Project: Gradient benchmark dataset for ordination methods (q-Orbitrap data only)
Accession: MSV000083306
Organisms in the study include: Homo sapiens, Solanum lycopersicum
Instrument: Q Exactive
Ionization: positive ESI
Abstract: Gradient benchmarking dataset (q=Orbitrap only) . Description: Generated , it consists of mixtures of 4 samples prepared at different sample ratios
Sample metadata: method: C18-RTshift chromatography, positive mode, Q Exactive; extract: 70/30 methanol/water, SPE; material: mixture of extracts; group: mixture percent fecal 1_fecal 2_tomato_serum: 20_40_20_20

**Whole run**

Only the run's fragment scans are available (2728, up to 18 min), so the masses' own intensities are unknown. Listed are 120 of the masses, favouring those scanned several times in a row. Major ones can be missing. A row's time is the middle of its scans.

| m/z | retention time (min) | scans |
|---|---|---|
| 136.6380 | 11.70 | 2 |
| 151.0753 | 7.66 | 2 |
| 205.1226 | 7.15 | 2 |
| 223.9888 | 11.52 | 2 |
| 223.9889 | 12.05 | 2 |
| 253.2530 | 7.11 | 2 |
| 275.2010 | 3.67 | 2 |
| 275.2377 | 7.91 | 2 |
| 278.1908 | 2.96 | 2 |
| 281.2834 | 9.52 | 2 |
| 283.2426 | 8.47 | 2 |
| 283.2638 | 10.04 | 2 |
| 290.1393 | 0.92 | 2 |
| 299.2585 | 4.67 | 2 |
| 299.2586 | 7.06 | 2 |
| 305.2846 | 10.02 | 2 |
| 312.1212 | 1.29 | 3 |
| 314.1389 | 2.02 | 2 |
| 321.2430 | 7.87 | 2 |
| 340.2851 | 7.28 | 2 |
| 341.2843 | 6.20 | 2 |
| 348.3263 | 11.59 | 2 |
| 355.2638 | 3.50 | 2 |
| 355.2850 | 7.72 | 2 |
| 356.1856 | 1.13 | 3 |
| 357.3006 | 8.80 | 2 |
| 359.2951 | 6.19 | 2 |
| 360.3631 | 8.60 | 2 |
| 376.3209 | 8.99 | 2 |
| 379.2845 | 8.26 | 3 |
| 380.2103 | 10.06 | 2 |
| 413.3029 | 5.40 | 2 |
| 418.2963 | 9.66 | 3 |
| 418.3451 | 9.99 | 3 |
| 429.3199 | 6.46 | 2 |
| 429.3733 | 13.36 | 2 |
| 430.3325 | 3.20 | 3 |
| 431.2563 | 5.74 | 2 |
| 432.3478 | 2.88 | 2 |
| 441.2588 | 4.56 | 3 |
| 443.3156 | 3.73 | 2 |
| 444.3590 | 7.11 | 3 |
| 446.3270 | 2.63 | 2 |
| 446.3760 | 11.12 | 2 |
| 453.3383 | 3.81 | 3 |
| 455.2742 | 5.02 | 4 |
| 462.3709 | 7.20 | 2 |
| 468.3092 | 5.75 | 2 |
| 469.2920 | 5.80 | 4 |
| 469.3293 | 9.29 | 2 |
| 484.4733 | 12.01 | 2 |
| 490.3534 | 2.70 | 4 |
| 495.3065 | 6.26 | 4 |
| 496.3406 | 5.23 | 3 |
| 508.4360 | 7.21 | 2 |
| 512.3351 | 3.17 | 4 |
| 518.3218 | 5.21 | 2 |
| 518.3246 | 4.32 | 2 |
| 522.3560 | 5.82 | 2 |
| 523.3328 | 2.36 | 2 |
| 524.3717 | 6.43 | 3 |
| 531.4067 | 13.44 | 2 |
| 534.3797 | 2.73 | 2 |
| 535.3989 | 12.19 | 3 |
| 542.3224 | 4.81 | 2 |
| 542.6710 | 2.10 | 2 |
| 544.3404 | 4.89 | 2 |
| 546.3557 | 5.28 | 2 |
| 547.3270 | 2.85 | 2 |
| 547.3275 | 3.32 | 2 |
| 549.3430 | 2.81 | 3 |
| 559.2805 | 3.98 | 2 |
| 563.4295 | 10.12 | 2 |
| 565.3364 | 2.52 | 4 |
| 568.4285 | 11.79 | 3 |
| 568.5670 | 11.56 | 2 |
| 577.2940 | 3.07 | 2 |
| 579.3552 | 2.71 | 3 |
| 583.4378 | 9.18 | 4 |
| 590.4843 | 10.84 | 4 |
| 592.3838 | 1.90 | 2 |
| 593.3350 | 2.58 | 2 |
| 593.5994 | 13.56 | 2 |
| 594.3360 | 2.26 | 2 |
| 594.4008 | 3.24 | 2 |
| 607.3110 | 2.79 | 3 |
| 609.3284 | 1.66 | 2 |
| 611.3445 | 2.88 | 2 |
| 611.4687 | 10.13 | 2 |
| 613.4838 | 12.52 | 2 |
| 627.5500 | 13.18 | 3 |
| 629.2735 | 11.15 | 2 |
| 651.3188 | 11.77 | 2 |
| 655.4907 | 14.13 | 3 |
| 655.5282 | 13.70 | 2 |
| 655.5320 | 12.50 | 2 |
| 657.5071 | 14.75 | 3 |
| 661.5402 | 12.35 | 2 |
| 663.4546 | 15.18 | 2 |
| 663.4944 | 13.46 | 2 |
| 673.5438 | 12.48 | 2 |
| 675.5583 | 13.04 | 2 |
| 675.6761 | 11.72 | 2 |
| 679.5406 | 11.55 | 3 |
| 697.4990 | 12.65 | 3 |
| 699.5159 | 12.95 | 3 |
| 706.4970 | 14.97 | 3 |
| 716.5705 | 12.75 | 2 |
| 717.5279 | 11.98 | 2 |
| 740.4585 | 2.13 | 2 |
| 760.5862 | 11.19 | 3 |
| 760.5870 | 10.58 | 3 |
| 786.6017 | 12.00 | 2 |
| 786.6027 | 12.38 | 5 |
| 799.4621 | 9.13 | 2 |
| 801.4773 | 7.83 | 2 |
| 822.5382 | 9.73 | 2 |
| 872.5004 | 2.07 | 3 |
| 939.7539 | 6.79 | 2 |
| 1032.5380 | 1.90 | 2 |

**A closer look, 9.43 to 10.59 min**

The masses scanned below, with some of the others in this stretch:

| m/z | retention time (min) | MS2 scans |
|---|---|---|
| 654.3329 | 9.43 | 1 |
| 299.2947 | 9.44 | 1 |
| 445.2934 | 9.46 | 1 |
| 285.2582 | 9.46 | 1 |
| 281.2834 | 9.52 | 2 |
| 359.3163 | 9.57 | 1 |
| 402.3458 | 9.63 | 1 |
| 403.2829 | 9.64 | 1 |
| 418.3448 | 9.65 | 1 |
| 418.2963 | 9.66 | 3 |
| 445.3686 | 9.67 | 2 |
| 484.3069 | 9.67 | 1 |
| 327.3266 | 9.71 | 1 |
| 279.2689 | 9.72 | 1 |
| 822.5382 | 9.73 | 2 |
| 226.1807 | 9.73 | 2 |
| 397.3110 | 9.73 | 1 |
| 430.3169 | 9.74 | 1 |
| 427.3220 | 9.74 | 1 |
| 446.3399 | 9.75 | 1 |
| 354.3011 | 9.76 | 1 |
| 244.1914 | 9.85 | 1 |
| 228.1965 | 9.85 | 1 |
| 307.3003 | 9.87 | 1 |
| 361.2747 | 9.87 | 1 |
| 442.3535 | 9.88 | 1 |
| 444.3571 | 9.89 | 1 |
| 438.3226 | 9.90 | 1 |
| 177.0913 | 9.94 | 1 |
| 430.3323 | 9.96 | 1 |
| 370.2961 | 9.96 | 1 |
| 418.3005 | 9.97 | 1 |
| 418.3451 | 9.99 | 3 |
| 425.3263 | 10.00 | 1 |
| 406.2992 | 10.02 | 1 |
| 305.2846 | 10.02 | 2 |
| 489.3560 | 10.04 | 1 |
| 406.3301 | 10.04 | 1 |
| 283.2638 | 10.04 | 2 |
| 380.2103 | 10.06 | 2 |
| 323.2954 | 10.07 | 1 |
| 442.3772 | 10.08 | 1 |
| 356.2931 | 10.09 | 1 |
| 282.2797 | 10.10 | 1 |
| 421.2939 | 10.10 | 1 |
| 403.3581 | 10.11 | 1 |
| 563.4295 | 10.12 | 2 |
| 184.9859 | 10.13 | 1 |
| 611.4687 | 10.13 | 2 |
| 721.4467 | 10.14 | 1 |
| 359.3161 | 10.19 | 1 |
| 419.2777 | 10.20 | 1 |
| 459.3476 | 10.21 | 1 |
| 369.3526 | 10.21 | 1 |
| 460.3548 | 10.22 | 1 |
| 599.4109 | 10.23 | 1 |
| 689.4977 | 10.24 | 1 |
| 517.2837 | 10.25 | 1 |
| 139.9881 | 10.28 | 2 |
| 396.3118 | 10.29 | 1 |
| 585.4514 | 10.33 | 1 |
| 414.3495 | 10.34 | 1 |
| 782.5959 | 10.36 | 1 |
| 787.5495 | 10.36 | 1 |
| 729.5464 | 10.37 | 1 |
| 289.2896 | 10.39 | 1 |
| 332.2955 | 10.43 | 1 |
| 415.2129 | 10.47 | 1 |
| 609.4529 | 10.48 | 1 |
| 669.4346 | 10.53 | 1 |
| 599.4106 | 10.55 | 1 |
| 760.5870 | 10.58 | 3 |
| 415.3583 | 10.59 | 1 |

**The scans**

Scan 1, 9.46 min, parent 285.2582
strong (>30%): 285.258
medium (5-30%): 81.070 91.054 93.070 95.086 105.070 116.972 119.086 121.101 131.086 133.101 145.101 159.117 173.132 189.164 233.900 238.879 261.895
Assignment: Composition C21H33+; not identified further.
Fragment ions:
- 285.258 C21H33+ precursor
- 189.164 C14H21+ (C7H12 lost)
- 173.132 C13H17+ (C8H16 lost)
- 159.117 C12H15+ (C9H18 lost)
- 145.101 C11H13+ (C10H20 lost)
- 131.086 C10H11+ (C11H22 lost)
- 119.086 C9H11+ (C12H22 lost)
- 105.070 C8H9+ (C13H24 lost)
- 95.086 C7H11+ (C14H22 lost)
- 93.070 C7H9+ (C14H24 lost)
- 91.054 C7H7+ (C14H26 lost)
- 81.070 C6H9+

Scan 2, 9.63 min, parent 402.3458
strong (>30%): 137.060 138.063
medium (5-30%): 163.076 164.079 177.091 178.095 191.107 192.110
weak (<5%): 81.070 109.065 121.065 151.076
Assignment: Composition C27H45O2+; not identified further. Likely class: Prenol lipids. The selected precursor is its M+1 isotope peak.

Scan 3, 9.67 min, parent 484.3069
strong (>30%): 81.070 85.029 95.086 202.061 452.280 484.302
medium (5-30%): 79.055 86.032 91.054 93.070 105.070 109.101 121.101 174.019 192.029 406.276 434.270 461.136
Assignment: Best ion formula, uncertain: C29H42NO5+.
Fragment ions:
- 484.302 C29H42NO5+ precursor
- 452.280 C28H38NO4+ (CH4O lost)
- 434.270 C28H36NO3+
- 406.276 C27H36NO2+ (C2H6O3 lost)
- 192.029 C9H6NO4+
- 109.101 C8H13+
- 105.070 C8H9+
- 95.086 C7H11+
- 93.070 C7H9+
- 91.054 C7H7+
- 85.029 C4H5O2+
- 81.070 C6H9+
- 79.055 C6H7+

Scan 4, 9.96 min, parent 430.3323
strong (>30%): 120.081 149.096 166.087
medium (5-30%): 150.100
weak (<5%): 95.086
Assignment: Tentatively the lipid FA 18:1 amide of phenylalanine (C27H43NO3, [M+H]+).
Fragment ions:
- 166.087 C9H12NO2+
- 149.096 C10H13O+
- 120.081 C8H10N+

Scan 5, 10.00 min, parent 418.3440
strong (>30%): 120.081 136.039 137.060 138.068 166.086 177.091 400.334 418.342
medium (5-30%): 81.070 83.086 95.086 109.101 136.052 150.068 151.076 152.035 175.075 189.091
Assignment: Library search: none. Ranked ion formulas (unconfirmed): C25H44N3O2+, score 0.85. If right, neutral C25H43N3O2, [M+H]+. Under C25H44N3O2+: peaks explained: 400.334 C25H42N3O+, 189.091 C12H13O2+, 177.091 C11H13O2+, 175.075 C11H11O2+, 166.086 C9H12NO2+, 151.076 C9H11O2+, 137.060 C8H9O2+, 136.039 C7H6NO2+, 120.081 C8H10N+, 109.101 C8H13+, 95.086 C7H11+, 83.086 C6H11+, 81.070 C6H9+. Mass differences fit H2O to 400.334.

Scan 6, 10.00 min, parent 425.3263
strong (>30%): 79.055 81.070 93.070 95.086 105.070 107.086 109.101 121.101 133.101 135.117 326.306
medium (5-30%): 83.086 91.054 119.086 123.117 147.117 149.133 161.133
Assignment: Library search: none. Ranked ion formulas (unconfirmed): C25H45O5+, score 0.88. If right, neutral C25H44O5, [M+H]+. Under C25H45O5+: fragments: 161.133 C12H17+, 149.133 C11H17+, 147.117 C11H15+, 123.117 C9H15+, 119.086 C9H11+, 109.101 C8H13+, 107.086 C8H11+, 105.070 C8H9+, 95.086 C7H11+, 93.070 C7H9+, 91.054 C7H7+, 83.086 C6H11+, 81.070 C6H9+, 79.055 C6H7+.

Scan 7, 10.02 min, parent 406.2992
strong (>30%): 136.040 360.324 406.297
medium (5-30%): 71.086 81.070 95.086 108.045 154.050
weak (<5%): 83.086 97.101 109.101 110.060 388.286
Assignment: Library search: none. Ranked ion formulas (unconfirmed): C21H44NO4S+, score 0.84. If right, neutral C21H43NO4S, [M+H]+. Under C21H44NO4S+: fragments: 108.045 C6H6NO+, 95.086 C7H11+, 81.070 C6H9+, 71.086 C5H11+.

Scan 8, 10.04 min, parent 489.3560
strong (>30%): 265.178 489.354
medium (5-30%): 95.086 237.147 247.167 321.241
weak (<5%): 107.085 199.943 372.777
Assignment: C28H50NaO5+; most likely C28H50O5 as [M+Na]+. No structure assigned.
Chance of each structure for C28H50O5 [M+Na]+:
- 0.05 COC(C=CCCCCCCCCCC=O)OC(C=CCCCCCCCCCC=O)OC
- 0.05 11-(11-oxo-1-propoxyundec-2-enoxy)-11-propoxyundec-9-enal, CCCOC(C=CCCCCCCCC=O)OC(C=CCCCCCCCC=O)OCCC
- 0.05 3-(3-hydroxytetradec-2-enoyloxy)tetradec-2-enoic acid, CCCCCCCCCCCC(O)=CC(=O)OC(=CC(=O)O)CCCCCCCCCCC
- 0.85 not listed
Fragment ions:
- 489.354 C28H50NaO5+ precursor
- 321.241 C18H34NaO3+ (C10H16O2 lost)
- 265.178 C14H26NaO3+
- 247.167 C14H24NaO2+
- 107.085 C8H11+
- 95.086 C7H11+

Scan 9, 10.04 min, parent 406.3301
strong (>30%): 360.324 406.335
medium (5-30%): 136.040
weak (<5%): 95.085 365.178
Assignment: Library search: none. Ranked ion formulas (unconfirmed): C23H45NNaO3+, score 0.10. Mass differences fit CH2O2 to 360.324.

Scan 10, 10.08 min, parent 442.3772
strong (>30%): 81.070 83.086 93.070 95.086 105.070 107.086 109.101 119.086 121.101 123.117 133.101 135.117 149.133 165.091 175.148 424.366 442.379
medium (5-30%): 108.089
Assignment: Composition C30H49O2+; not identified further. Likely class: Prenol lipids. The selected precursor is its M+1 isotope peak.

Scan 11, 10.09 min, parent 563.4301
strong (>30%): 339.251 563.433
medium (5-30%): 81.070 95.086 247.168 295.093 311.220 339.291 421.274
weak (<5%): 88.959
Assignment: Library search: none. Formula: undetermined. Small ions: 95.086 C7H11+, 81.070 C6H9+.

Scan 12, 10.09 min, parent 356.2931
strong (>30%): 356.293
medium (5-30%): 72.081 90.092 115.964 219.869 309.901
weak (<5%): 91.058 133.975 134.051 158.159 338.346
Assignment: Composition C22H39NNaO+; not identified further. This ion alone may not settle the call.

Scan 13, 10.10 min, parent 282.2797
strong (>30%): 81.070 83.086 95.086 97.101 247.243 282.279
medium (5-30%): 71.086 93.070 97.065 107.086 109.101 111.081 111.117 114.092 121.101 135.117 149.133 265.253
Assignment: Tentatively the lipid FA 18:1 amide (C18H35NO, [M+H]+).
Fragment ions:
- 282.279 C18H36NO+ precursor
- 265.253 C18H33O+ (NH3 lost)
- 247.243 C18H31+ (H2O + NH3 lost)
- 149.133 C11H17+
- 114.092 C6H12NO+ (C12H24 lost)
- 111.117 C8H15+ (C10H21NO lost)
- 111.081 C7H11O+ (C11H25N lost)
- 109.101 C8H13+ (C10H23NO lost)
- 107.086 C8H11+
- 97.101 C7H13+ (C11H23NO lost)
- 97.065 C6H9O+ (C12H27N lost)
- 95.086 C7H11+ (C11H25NO lost)
- 93.070 C7H9+
- 83.086 C6H11+ (C12H25NO lost)
- 81.070 C6H9+
- 71.086 C5H11+

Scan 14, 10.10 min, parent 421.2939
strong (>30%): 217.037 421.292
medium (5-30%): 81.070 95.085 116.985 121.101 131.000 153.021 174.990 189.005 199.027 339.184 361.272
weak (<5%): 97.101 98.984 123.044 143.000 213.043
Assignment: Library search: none. Formula: undetermined. Mass differences fit C2H4O2 to 361.272. Small ions: 97.101 C7H13+, 95.085 C7H11+, 81.070 C6H9+.

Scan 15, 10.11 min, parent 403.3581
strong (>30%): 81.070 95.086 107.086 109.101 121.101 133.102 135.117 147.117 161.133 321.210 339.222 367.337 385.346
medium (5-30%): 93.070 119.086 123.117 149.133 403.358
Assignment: Composition C27H47O2+; not identified further. Likely class: Steroids and steroid derivatives.
Chance of each structure for C27H46O2 [M+H]+:
- 0.21 26-hydroxycholesterol, CC(CO)CCCC(C)C1CCC2C3CC=C4CC(O)CCC4(C)C3CCC12C
- 0.03 25-Hydroxycholesterol, CC(CCCC(C)(C)O)C1CCC2C3CC=C4CC(O)CCC4(C)C3CCC12C
- 0.76 not listed
Fragment ions:
- 403.358 C27H47O2+ precursor
- 385.346 C27H45O+ (H2O lost)
- 367.337 C27H43+ (2 H2O lost)
- 161.133 C12H17+
- 149.133 C11H17+
- 147.117 C11H15+
- 123.117 C9H15+
- 119.086 C9H11+
- 109.101 C8H13+
- 107.086 C8H11+
- 95.086 C7H11+
- 93.070 C7H9+
- 81.070 C6H9+

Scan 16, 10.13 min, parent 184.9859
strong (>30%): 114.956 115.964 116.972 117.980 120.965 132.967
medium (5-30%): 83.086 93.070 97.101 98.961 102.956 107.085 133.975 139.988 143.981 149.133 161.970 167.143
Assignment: Reads as inorganic or metal-containing ion.

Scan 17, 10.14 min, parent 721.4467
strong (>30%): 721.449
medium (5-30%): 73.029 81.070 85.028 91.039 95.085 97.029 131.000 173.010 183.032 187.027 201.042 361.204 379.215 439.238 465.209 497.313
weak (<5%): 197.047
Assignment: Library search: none. Formula: undetermined. Small ions: 97.029 C5H5O2+, 95.085 C7H11+, 91.039 C3H7O3+, 85.028 C4H5O2+, 81.070 C6H9+, 73.029 C3H5O2+.

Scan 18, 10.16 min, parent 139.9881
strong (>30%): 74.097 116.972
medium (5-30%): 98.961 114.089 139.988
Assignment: Reads as inorganic or metal-containing ion.

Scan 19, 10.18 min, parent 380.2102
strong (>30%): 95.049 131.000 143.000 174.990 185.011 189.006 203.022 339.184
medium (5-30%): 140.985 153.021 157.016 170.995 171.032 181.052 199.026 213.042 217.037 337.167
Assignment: Reads as metal adduct ion.

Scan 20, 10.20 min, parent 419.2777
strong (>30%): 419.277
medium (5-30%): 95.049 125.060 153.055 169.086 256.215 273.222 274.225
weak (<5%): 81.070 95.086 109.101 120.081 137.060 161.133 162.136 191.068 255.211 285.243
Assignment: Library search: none. Formula: undetermined. Small ions: 161.133 C12H17+, 153.055 C8H9O3+, 125.060 C7H9O2+, 120.081 C8H10N+, 109.101 C8H13+, 95.086 C7H11+, 95.049 C6H7O+, 81.070 C6H9+.

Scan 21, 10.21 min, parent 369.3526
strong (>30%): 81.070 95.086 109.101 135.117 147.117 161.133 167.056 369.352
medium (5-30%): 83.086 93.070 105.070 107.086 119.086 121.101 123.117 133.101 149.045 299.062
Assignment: [M+H-2H2O]+ of C27H48O2; a weak lead is 5-beta-cholestan-3-beta,6-beta-diol, CC(C)CCCC(C)C1CCC2C3CC(O)C4CC(O)CCC4(C)C3CCC12C or something close to it. Likely class: Steroids and steroid derivatives.
Fragment ions:
- 369.352 C27H45+ precursor
- 161.133 C12H17+
- 147.117 C11H15+
- 123.117 C9H15+
- 119.086 C9H11+
- 109.101 C8H13+
- 107.086 C8H11+
- 105.070 C8H9+
- 95.086 C7H11+
- 93.070 C7H9+
- 83.086 C6H11+
- 81.070 C6H9+

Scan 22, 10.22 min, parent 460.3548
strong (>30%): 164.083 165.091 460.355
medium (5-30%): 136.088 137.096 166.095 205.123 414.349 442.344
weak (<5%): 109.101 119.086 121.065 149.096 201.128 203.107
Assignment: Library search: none. Ranked ion formulas (unconfirmed): C27H46N3O3+, score 0.74; C25H51NO4P+, score 0.26. If right, neutral C27H45N3O3, [M+H]+. Under C27H46N3O3+: fragments: 442.344 C27H44N3O2+, 414.349 C26H44N3O+, 205.123 C13H17O2+, 203.107 C13H15O2+, 165.091 C10H13O2+, 137.096 C9H13O+, 121.065 C8H9O+. Mass differences fit H2O to 442.344, CH2O2 to 414.349.

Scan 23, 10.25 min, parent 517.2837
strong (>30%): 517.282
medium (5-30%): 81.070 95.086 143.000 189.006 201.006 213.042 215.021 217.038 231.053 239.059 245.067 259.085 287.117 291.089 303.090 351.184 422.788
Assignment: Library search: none. Formula: undetermined. Small ions: 95.086 C7H11+, 81.070 C6H9+.

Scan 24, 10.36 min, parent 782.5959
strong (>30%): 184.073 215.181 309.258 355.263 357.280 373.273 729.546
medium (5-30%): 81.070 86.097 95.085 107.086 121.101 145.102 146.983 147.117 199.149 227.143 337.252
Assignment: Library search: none. Formula: undetermined. Small ions: 147.117 C11H15+, 145.102 C11H13+, 107.086 C8H11+, 95.085 C7H11+, 86.097 C5H12N+, 81.070 C6H9+.

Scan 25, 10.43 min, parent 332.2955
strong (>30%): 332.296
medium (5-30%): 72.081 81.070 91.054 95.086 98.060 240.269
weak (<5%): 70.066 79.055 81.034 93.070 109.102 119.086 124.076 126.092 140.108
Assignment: Tentatively the lipid FA 18:3 amide of pyrrolidine (C22H37NO, [M+H]+).
Fragment ions:
- 332.296 C22H38NO+ precursor
- 240.269 C16H34N+ (C6H4O lost)
- 140.108 C8H14NO+ (C14H24 lost)
- 126.092 C7H12NO+
- 124.076 C7H10NO+
- 119.086 C9H11+
- 109.102 C8H13+
- 98.060 C5H8NO+
- 95.086 C7H11+
- 93.070 C7H9+
- 91.054 C7H7+
- 81.070 C6H9+
- 81.034 C5H5O+
- 79.055 C6H7+
- 72.081 C4H10N+
- 70.066 C4H8N+

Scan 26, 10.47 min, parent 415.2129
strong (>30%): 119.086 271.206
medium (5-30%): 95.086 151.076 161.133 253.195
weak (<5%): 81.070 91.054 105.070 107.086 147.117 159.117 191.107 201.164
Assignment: Best ion formula, uncertain: C24H31O6+.
Fragment ions:
- 271.206 C19H27O+ (C5H4O5 lost)
- 253.195 C19H25+ (C5H6O6 lost)
- 191.107 C12H15O2+
- 161.133 C12H17+
- 159.117 C12H15+
- 151.076 C9H11O2+
- 119.086 C9H11+
- 95.086 C7H11+
- 91.054 C7H7+

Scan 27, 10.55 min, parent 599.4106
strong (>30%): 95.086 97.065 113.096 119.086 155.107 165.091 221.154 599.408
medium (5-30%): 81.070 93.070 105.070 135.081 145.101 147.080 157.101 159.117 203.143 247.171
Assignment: Best ion formula, uncertain: C40H55O4+. This scan alone may not settle the call.
Fragment ions:
- 599.408 C40H55O4+ precursor
- 221.154 C14H21O2+
- 203.143 C14H19O+
- 165.091 C10H13O2+
- 159.117 C12H15+
- 157.101 C12H13+
- 155.107 C9H15O2+
- 147.080 C10H11O+
- 145.101 C11H13+
- 135.081 C9H11O+
- 119.086 C9H11+
- 113.096 C7H13O+
- 105.070 C8H9+
- 97.065 C6H9O+
- 95.086 C7H11+
- 93.070 C7H9+
- 81.070 C6H9+

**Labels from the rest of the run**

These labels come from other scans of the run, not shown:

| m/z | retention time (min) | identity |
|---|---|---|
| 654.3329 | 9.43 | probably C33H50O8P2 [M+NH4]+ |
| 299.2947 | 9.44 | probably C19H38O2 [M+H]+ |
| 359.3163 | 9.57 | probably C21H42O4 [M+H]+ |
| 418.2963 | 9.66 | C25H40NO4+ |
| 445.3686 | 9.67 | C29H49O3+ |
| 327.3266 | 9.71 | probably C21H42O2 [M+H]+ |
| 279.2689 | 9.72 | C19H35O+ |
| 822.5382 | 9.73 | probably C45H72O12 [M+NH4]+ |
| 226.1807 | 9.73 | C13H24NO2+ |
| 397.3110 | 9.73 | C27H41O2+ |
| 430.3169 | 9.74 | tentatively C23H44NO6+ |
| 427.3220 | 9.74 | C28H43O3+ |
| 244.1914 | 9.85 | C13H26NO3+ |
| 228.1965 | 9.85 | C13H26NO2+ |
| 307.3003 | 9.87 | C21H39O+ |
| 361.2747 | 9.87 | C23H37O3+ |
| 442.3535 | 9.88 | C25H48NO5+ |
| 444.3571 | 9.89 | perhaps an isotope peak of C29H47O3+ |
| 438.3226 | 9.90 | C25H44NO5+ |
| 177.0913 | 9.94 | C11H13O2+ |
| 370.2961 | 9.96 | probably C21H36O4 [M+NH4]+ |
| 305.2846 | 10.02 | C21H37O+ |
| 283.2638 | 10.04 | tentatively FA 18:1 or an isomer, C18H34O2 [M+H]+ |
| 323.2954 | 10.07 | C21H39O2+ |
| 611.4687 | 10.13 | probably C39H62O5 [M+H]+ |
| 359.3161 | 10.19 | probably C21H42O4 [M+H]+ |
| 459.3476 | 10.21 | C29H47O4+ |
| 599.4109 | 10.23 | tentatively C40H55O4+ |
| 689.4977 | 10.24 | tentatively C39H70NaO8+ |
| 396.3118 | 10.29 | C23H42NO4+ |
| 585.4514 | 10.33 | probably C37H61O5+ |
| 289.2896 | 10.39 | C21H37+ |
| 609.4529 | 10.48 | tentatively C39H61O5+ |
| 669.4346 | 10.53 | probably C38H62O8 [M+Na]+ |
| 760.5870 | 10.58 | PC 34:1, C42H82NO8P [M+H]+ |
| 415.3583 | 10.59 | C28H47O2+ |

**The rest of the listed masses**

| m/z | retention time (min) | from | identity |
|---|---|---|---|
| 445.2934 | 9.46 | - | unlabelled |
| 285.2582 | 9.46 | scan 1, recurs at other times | C21H33+ (perhaps background, or a peak's tail) |
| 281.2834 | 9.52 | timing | probably [M+H-H2O]+ of the molecule that gives 299.2947 (C19H38O2) |
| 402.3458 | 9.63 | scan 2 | perhaps an isotope peak of C27H45O2+ |
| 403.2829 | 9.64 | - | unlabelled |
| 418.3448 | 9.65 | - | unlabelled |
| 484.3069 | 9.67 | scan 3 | tentatively C29H42NO5+ |
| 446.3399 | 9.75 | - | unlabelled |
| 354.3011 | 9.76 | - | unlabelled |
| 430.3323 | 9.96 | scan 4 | tentatively FA 18:1 amide of phenylalanine, C27H43NO3 [M+H]+ |
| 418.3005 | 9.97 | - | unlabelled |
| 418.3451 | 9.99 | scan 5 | unlabelled |
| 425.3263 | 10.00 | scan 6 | unlabelled |
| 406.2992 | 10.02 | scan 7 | unlabelled |
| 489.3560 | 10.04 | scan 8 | probably C28H50O5 [M+Na]+ |
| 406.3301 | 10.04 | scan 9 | unlabelled |
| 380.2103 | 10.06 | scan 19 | probably a metal adduct ion |
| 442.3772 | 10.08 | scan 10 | perhaps an isotope peak of C30H49O2+ |
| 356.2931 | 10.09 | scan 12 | probably C22H39NNaO+ |
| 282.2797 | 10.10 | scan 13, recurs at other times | tentatively FA 18:1 amide, C18H35NO [M+H]+, usually a lab contaminant (perhaps background, or a peak's tail) |
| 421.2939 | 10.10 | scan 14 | unlabelled |
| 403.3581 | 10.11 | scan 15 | C27H47O2+ |
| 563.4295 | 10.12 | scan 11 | unlabelled |
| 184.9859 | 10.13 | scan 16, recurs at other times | probably an inorganic or metal-containing ion (perhaps background, or a peak's tail) |
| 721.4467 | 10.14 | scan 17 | unlabelled |
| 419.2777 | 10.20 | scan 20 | unlabelled |
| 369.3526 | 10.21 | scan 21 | tentatively 5-beta-cholestan-3-beta,6-beta-diol or an isomer, C27H48O2 [M+H-2H2O]+ |
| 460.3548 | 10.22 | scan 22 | unlabelled |
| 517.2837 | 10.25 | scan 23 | unlabelled |
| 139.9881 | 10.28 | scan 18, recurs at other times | probably an inorganic or metal-containing ion (perhaps background, or a peak's tail) |
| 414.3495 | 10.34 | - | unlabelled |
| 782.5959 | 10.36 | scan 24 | unlabelled |
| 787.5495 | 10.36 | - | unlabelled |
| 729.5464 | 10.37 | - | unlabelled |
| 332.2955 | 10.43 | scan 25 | tentatively FA 18:3 amide of pyrrolidine, C22H37NO [M+H]+ |
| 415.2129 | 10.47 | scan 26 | tentatively C24H31O6+ |
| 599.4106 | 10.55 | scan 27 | tentatively C40H55O4+ |

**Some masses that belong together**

- At 9.44 min, 2 masses probably come from one molecule, C19H38O2: 299.2947 [M+H]+ and 281.2834 [M+H-H2O]+.